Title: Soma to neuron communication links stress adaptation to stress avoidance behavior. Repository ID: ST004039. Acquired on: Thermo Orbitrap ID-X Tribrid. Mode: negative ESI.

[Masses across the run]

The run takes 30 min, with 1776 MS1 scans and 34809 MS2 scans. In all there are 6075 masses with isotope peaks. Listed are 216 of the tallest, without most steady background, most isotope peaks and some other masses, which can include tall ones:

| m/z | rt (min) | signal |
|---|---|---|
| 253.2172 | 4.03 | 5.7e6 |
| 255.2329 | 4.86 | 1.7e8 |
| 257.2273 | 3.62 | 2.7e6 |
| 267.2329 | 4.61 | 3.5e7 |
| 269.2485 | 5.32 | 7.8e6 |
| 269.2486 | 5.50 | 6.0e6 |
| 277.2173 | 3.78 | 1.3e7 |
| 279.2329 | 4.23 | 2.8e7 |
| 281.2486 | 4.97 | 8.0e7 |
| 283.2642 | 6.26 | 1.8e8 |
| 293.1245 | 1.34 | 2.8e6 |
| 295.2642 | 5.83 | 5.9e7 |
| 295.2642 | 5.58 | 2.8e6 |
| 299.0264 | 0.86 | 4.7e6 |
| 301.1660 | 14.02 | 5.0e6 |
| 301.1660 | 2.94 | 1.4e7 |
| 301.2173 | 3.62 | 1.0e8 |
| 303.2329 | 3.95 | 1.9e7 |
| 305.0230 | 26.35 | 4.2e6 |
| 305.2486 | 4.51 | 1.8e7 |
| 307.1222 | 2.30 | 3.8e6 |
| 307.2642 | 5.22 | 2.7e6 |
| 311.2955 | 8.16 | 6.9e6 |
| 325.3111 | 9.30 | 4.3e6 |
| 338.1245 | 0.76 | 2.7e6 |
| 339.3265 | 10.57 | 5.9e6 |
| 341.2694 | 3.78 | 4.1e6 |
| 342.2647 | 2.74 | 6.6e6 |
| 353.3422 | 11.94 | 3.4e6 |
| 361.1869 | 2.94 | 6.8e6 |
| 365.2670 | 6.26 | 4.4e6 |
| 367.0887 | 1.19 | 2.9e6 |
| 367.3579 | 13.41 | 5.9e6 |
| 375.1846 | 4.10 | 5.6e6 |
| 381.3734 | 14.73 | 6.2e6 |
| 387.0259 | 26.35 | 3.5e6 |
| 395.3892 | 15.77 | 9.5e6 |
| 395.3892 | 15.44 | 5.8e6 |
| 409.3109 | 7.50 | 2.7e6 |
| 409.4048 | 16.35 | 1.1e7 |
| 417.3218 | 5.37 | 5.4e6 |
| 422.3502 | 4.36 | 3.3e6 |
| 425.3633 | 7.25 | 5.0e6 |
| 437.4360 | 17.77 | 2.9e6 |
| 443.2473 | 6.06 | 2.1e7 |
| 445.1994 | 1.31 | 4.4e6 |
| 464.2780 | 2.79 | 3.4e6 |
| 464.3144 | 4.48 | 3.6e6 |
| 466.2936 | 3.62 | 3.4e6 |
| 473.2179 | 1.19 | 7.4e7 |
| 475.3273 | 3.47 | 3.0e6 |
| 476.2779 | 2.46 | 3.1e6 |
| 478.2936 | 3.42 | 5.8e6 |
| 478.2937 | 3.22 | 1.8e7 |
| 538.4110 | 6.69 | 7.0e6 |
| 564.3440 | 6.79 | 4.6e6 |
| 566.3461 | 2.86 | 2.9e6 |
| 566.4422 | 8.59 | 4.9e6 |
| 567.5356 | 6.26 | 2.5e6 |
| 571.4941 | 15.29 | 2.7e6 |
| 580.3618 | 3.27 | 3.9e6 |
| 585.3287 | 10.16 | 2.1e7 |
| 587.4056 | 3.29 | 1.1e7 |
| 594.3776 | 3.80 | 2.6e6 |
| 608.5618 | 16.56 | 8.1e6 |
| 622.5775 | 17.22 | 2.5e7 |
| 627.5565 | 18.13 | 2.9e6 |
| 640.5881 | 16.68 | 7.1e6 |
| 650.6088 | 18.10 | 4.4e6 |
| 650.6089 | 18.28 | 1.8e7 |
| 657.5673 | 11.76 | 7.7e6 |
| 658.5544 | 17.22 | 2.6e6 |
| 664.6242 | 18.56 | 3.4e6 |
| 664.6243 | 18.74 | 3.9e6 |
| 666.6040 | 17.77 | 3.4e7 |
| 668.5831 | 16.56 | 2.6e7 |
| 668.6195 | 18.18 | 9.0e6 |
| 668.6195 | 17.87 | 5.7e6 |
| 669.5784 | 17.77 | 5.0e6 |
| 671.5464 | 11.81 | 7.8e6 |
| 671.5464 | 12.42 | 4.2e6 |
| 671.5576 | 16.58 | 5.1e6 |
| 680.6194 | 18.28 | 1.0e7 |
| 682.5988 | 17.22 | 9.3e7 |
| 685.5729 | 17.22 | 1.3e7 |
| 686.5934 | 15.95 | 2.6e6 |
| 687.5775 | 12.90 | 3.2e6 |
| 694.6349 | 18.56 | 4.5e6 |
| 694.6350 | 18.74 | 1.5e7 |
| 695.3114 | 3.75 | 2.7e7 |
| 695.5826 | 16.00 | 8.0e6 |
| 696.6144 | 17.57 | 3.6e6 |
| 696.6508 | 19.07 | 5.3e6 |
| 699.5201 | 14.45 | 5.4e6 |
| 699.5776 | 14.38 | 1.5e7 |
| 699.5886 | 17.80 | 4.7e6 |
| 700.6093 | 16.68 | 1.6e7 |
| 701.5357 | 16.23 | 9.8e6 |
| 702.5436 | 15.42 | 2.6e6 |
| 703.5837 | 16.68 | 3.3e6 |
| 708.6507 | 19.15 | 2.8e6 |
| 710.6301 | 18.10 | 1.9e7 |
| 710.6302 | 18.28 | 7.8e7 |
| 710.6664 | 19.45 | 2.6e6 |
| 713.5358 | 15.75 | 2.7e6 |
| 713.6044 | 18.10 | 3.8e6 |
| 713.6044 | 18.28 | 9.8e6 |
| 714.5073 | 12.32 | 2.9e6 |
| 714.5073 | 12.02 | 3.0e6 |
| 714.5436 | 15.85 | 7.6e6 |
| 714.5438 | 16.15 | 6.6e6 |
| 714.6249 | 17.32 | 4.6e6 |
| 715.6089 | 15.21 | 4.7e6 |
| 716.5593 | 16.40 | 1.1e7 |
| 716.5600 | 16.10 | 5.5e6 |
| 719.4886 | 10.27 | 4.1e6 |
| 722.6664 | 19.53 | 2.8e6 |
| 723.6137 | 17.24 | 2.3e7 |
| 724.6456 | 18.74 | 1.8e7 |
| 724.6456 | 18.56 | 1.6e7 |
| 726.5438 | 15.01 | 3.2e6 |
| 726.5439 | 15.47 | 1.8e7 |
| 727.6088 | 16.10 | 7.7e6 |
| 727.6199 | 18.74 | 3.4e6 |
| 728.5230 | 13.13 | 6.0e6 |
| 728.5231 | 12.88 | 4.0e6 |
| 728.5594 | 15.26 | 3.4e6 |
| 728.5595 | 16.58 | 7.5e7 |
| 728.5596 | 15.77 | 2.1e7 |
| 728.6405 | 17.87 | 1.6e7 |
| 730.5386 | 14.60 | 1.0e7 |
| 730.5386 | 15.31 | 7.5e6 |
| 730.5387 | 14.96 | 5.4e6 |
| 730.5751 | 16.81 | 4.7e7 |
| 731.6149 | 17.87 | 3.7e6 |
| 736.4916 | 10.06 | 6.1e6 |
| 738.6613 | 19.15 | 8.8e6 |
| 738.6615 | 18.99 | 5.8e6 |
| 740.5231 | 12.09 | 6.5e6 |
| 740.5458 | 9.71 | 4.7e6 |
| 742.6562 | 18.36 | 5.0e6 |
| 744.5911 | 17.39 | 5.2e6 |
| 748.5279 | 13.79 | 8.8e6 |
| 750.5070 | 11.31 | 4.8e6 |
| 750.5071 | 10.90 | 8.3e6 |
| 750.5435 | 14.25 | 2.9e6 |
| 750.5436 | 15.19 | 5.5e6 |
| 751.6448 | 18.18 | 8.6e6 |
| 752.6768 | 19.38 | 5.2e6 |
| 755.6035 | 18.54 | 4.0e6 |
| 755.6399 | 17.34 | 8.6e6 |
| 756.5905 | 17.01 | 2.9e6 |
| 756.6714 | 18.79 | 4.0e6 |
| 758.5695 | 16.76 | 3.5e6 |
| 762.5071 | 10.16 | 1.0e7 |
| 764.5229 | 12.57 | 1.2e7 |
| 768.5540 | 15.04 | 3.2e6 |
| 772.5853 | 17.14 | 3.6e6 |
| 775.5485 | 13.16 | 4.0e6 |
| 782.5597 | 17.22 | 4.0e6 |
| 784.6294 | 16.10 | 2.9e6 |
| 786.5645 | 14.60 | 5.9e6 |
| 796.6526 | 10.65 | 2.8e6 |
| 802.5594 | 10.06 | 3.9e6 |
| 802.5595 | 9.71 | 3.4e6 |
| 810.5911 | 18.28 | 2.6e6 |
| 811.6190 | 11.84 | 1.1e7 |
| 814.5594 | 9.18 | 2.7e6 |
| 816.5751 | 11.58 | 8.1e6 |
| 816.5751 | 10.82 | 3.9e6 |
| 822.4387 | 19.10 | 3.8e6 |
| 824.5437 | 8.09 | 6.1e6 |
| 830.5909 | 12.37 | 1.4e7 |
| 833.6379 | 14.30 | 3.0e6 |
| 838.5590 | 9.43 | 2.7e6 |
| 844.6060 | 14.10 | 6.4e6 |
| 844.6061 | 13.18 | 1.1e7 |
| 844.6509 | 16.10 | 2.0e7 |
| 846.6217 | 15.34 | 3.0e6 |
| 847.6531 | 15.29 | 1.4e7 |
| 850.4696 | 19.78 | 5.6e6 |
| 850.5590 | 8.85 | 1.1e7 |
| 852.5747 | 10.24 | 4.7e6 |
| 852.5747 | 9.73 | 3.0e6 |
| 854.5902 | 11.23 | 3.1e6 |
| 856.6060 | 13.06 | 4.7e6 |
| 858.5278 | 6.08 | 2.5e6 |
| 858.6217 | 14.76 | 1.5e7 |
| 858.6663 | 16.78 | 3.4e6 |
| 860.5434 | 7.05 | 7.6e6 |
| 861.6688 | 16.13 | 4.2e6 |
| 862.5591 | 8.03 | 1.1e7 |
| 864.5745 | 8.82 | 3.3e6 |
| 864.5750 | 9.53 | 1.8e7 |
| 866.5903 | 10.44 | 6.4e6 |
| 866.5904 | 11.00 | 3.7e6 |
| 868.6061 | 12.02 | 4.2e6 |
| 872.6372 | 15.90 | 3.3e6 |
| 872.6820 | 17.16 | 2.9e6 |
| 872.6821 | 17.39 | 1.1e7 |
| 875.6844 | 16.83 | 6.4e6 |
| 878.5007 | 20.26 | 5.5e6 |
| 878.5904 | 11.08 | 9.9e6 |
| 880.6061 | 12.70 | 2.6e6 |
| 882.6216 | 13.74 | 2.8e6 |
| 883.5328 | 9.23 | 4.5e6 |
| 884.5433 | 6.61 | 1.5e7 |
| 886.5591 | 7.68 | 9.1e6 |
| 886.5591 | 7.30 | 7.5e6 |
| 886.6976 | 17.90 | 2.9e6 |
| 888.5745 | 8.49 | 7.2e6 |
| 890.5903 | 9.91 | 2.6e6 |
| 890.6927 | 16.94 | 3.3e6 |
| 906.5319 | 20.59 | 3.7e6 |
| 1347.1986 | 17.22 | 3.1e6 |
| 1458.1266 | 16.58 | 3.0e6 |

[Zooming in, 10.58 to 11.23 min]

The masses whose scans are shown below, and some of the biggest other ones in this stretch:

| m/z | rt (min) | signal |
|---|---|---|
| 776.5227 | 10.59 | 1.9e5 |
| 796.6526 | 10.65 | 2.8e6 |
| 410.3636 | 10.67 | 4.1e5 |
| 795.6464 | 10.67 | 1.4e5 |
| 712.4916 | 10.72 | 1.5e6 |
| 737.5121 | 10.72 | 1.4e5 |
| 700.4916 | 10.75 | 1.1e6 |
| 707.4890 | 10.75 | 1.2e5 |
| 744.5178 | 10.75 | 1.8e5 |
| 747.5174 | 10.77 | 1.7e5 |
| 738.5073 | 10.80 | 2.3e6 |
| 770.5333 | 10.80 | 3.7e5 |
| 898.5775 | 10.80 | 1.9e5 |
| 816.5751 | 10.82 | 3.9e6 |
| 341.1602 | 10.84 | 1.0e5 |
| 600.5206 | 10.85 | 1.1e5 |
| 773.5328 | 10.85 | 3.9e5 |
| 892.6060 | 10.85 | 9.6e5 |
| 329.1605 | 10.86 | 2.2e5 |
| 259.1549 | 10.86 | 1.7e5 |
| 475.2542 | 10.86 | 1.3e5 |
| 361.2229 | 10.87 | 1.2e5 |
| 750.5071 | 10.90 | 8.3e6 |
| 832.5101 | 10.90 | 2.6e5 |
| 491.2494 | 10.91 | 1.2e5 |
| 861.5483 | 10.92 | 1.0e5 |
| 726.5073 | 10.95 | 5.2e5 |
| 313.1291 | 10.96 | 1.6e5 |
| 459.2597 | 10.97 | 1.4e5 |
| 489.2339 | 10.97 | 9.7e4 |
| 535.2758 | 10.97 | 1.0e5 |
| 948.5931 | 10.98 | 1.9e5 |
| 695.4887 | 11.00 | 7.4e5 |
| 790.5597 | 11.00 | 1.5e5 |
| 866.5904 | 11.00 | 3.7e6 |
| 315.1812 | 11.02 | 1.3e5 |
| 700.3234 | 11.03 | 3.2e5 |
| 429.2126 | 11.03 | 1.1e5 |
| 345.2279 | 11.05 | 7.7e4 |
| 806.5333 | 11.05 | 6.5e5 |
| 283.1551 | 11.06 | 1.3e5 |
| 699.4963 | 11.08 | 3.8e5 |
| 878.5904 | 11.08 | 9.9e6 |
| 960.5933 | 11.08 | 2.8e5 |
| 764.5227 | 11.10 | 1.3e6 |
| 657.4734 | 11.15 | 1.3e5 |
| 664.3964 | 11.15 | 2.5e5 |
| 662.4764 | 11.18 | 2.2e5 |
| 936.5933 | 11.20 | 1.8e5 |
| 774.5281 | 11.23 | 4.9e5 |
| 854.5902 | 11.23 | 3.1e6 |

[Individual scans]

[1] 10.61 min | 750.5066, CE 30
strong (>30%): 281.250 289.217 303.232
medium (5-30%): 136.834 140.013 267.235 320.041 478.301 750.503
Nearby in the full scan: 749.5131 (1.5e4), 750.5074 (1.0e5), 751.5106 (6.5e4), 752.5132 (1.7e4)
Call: [M-H]- of PE 18:1_19:4, C42H74NO8P (rule-based lipid annotation).
Fragment ions: m/z 140.013 C2H7NO4P-; m/z 289.217 C19H29O2-; m/z 303.232 C20H31O2-; m/z 750.503 C42H73NO8P- (precursor)

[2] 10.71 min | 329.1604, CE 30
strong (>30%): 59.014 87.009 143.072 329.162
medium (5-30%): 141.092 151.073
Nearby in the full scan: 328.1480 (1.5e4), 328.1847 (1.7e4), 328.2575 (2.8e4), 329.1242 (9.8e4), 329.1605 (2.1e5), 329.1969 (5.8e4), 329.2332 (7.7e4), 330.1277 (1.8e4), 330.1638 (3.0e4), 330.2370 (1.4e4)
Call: Tentative composition C16H25O7-. This scan alone may not settle the call. (p = 0.88) The spectrum may be mixed.
Fragment ions: m/z 59.014 C2H3O2-; m/z 87.009 C3H3O3-; m/z 141.092 C8H13O2-; m/z 143.072 C7H11O3-; m/z 329.162 C16H25O7- (precursor)

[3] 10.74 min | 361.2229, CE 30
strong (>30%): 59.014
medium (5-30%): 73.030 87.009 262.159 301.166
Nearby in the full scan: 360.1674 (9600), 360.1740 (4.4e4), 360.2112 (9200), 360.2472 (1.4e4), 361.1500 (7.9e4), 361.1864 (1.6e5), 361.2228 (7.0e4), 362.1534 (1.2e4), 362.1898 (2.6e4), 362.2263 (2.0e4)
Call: Ion formula C18H33O7-; adduct and structure open. (p = 0.96).
Fragment ions: m/z 59.014 C2H3O2-; m/z 73.030 C3H5O2-; m/z 87.009 C3H3O3-; m/z 301.166 C15H25O6- loss of C3H8O

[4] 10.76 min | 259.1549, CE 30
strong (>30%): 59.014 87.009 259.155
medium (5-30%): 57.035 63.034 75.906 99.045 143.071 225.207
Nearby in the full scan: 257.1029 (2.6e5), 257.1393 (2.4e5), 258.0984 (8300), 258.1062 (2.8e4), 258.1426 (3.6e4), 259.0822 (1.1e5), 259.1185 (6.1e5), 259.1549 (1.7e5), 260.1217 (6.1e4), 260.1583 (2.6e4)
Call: Ion formula C13H23O5-; adduct and structure open. (p = 1.00).
Fragment ions: m/z 57.035 C3H5O-; m/z 59.014 C2H3O2-; m/z 87.009 C3H3O3-; m/z 99.045 C5H7O2-; m/z 143.071 C7H11O3-; m/z 259.155 C13H23O5- (precursor)

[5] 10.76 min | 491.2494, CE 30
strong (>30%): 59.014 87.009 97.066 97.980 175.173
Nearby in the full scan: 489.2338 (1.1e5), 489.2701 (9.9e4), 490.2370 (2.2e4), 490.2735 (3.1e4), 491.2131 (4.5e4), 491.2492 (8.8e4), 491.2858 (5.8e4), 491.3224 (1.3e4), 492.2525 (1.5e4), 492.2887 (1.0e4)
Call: Ion formula C23H39O11-; adduct and structure open. Another ion of the same compound would help confirm this. (p = 0.92).
Fragment ions: m/z 59.014 C2H3O2-; m/z 87.009 C3H3O3-; m/z 97.066 C6H9O-

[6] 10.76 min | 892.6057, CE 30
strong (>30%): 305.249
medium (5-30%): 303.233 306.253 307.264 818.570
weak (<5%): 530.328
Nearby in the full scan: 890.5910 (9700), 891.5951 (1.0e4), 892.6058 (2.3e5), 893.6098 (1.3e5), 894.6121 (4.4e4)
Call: PC 20:3_20:3, C48H84NO8P, [M+CH3COO]-; phosphatidylcholine by its class-specific fragments. Chain lengths come from the fragments; sn-positions and double-bond positions are open.
Fragment ions: m/z 303.233 C20H31O2-; m/z 305.249 C20H33O2-; m/z 307.264 C20H35O2-; m/z 818.570 C47H81NO8P- loss of C3H6O2

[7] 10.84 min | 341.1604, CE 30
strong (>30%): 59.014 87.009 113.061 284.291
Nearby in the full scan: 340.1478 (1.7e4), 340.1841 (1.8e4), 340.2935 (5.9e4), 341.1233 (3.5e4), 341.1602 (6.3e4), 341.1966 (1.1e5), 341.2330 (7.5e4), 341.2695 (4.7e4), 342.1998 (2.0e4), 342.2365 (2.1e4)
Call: Tentative composition C17H25O7-. This scan alone may not settle the call. (p = 0.88) The spectrum may be mixed.
Fragment ions: m/z 59.014 C2H3O2-; m/z 87.009 C3H3O3-; m/z 113.061 C6H9O2-

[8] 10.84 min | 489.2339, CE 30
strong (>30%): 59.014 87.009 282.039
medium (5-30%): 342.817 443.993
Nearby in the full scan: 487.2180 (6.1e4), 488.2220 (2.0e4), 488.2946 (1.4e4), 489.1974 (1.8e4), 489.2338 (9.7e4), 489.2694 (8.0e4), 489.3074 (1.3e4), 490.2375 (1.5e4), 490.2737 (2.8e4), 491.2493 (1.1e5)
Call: Tentative composition C23H37O11-. Another ion of the same compound would help confirm this. (p = 0.71) The spectrum may be mixed.
Fragment ions: m/z 59.014 C2H3O2-; m/z 87.009 C3H3O3-

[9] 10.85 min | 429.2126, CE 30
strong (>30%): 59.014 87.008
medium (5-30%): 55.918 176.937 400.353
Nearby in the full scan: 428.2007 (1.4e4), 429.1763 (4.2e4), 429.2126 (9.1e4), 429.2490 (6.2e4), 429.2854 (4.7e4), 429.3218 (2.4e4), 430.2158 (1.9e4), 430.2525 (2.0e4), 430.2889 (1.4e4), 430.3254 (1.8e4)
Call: Tentative composition C21H33O9-. (p = 0.72) The spectrum may be mixed.
Fragment ions: m/z 59.014 C2H3O2-; m/z 87.008 C3H3O3-

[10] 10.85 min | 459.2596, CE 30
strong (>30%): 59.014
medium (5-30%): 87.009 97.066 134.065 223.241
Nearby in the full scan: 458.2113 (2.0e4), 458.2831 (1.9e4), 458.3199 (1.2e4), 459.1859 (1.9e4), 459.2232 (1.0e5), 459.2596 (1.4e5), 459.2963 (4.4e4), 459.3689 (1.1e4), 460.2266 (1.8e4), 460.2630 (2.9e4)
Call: Tentative composition C23H39O9-. (p = 0.54) The spectrum may be mixed.
Fragment ions: m/z 59.014 C2H3O2-; m/z 87.009 C3H3O3-; m/z 97.066 C6H9O-

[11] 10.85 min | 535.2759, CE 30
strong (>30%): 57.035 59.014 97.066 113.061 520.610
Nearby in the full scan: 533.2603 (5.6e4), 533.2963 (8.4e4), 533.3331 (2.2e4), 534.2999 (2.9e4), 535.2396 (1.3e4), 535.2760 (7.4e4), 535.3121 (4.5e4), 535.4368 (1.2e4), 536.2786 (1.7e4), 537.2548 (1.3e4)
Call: Tentative composition C25H43O12-. Another ion of the same compound would help confirm this. (p = 0.77).
Fragment ions: m/z 57.035 C3H5O-; m/z 59.014 C2H3O2-; m/z 97.066 C6H9O-; m/z 113.061 C6H9O2-

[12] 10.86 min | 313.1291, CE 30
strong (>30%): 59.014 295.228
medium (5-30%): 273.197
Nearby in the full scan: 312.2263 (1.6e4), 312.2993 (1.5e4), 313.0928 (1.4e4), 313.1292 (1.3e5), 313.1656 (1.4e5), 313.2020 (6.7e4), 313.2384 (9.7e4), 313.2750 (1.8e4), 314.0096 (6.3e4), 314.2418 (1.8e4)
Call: Tentative composition C15H21O7-. (p = 0.54) The spectrum may be mixed.
Fragment ions: m/z 59.014 C2H3O2-

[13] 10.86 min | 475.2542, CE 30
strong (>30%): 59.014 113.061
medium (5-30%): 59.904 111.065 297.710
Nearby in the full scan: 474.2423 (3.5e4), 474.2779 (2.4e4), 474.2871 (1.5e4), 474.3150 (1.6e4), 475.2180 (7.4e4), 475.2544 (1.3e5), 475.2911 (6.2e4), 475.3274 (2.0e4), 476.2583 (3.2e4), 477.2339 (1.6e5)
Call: Tentative composition C23H39O10-. (p = 0.81) The spectrum may be mixed.
Fragment ions: m/z 59.014 C2H3O2-; m/z 113.061 C6H9O2-

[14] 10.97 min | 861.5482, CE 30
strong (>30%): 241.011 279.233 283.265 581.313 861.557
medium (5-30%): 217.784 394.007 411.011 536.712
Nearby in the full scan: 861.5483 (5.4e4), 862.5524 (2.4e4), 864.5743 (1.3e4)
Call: Lipid: PI 18:0_18:2 (C45H83O13P, [M-H]-).
Fragment ions: m/z 241.011 C6H10O8P-; m/z 279.233 C18H31O2-; m/z 283.265 C18H35O2-; m/z 861.557 C45H82O13P- (precursor)

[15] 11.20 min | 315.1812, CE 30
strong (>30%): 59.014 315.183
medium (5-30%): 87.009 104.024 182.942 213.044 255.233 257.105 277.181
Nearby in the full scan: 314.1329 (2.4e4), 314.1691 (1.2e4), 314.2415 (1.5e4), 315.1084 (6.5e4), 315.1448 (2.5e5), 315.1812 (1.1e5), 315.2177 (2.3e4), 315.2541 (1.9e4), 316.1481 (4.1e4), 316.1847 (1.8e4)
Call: Ion formula C16H27O6-; adduct and structure open. This scan alone may not settle the call. (p = 0.91) The spectrum may be mixed.
Fragment ions: m/z 59.014 C2H3O2-; m/z 87.009 C3H3O3-; m/z 315.183 C16H27O6- (precursor)

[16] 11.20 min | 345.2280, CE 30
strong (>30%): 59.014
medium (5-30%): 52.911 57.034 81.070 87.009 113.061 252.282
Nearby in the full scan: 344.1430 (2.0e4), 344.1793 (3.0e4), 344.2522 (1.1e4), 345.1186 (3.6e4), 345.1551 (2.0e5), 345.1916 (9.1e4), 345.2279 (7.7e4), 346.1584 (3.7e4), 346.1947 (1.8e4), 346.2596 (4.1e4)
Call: Tentative composition C18H33O6-. (p = 0.85) The spectrum may be mixed.
Fragment ions: m/z 57.034 C3H5O-; m/z 59.014 C2H3O2-; m/z 87.009 C3H3O3-; m/z 113.061 C6H9O2-

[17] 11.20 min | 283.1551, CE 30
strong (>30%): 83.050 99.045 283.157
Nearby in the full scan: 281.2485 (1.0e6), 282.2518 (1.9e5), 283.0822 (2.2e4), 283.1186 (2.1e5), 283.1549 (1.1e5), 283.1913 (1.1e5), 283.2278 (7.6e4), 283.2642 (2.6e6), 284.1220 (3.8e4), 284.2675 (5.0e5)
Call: Tentative composition C15H23O5-. (p = 0.62) The spectrum may be mixed.
Fragment ions: m/z 83.050 C5H7O-; m/z 99.045 C5H7O2-; m/z 283.157 C15H23O5- (precursor)

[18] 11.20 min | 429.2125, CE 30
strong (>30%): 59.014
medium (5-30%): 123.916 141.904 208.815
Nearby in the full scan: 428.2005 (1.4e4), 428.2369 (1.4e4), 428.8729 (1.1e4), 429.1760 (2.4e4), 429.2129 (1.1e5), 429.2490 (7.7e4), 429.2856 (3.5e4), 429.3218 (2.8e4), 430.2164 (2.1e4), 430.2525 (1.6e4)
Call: Tentative composition C21H33O9-. (p = 0.64) The spectrum may be mixed.
Fragment ions: m/z 59.014 C2H3O2-

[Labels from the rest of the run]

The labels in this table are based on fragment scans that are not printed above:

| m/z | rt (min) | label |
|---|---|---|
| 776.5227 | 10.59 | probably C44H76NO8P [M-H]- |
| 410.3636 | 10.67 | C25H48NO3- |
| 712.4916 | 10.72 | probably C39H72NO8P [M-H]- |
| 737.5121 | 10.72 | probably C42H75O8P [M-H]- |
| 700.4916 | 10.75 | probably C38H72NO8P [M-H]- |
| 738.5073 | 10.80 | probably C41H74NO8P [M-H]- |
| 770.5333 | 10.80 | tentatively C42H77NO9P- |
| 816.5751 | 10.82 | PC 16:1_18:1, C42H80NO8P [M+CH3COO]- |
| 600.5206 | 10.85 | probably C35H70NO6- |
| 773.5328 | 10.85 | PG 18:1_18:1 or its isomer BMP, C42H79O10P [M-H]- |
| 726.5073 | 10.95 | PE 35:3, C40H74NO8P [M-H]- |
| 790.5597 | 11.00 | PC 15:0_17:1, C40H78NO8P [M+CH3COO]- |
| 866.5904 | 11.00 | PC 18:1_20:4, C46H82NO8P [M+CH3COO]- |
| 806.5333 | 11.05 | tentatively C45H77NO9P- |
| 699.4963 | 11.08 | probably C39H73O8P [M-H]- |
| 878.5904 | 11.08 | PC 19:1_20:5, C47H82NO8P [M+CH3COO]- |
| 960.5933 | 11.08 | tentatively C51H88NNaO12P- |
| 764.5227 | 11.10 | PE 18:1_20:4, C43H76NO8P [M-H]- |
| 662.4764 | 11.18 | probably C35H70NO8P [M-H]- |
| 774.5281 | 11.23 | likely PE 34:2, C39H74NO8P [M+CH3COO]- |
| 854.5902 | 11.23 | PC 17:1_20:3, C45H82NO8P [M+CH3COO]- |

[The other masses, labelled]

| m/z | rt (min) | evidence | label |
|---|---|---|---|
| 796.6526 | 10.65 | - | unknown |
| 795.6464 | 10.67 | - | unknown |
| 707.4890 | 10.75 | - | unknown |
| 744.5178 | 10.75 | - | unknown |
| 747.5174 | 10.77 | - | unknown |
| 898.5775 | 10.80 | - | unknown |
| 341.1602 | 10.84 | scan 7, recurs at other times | tentatively C17H25O7- (the spectrum may be mixed) (perhaps background, or a peak's tail) |
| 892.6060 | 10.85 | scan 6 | PC 20:3_20:3, C48H84NO8P [M+CH3COO]- |
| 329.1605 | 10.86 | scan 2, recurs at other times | tentatively C16H25O7- (the spectrum may be mixed) (perhaps background, or a peak's tail) |
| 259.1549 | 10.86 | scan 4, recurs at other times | C13H23O5- (perhaps background, or a peak's tail) |
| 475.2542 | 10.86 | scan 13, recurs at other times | tentatively C23H39O10- (the spectrum may be mixed) (perhaps background, or a peak's tail) |
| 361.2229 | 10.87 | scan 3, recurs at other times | C18H33O7- (perhaps background, or a peak's tail) |
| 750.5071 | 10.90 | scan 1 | PE 18:1_19:4, C42H74NO8P [M-H]- |
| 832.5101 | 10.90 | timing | probably [M-H+CH3COONa]- of the molecule that gives 750.5071 (PE 18:1_19:4) |
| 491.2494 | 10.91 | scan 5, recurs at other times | probably C23H39O11- (perhaps background, or a peak's tail) |
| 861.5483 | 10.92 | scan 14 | PI 18:0_18:2, C45H83O13P [M-H]- |
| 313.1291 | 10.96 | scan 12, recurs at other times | tentatively C15H21O7- (the spectrum may be mixed) (perhaps background, or a peak's tail) |
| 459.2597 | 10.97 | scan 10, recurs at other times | tentatively C23H39O9- (the spectrum may be mixed) (perhaps background, or a peak's tail) |
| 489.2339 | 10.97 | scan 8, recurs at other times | tentatively C23H37O11- (the spectrum may be mixed) (perhaps background, or a peak's tail) |
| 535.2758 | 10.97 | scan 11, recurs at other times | tentatively C25H43O12- (perhaps background, or a peak's tail) |
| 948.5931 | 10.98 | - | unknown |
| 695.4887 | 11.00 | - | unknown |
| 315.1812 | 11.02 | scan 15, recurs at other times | probably C16H27O6- (the spectrum may be mixed) (perhaps background, or a peak's tail) |
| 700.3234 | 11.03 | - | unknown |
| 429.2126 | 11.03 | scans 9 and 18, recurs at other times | tentatively C21H33O9- (the spectrum may be mixed) (perhaps background, or a peak's tail) |
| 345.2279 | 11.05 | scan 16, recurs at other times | tentatively C18H33O6- (the spectrum may be mixed) (perhaps background, or a peak's tail) |
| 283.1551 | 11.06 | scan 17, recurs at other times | tentatively C15H23O5- (the spectrum may be mixed) (perhaps background, or a peak's tail) |
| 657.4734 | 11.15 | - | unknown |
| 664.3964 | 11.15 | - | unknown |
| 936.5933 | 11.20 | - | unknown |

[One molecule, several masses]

- At 10.90 min, 2 masses probably come from one molecule, PE 18:1_19:4 (C42H74NO8P): 750.5071 [M-H]- and 832.5101 [M-H+CH3COONa]-.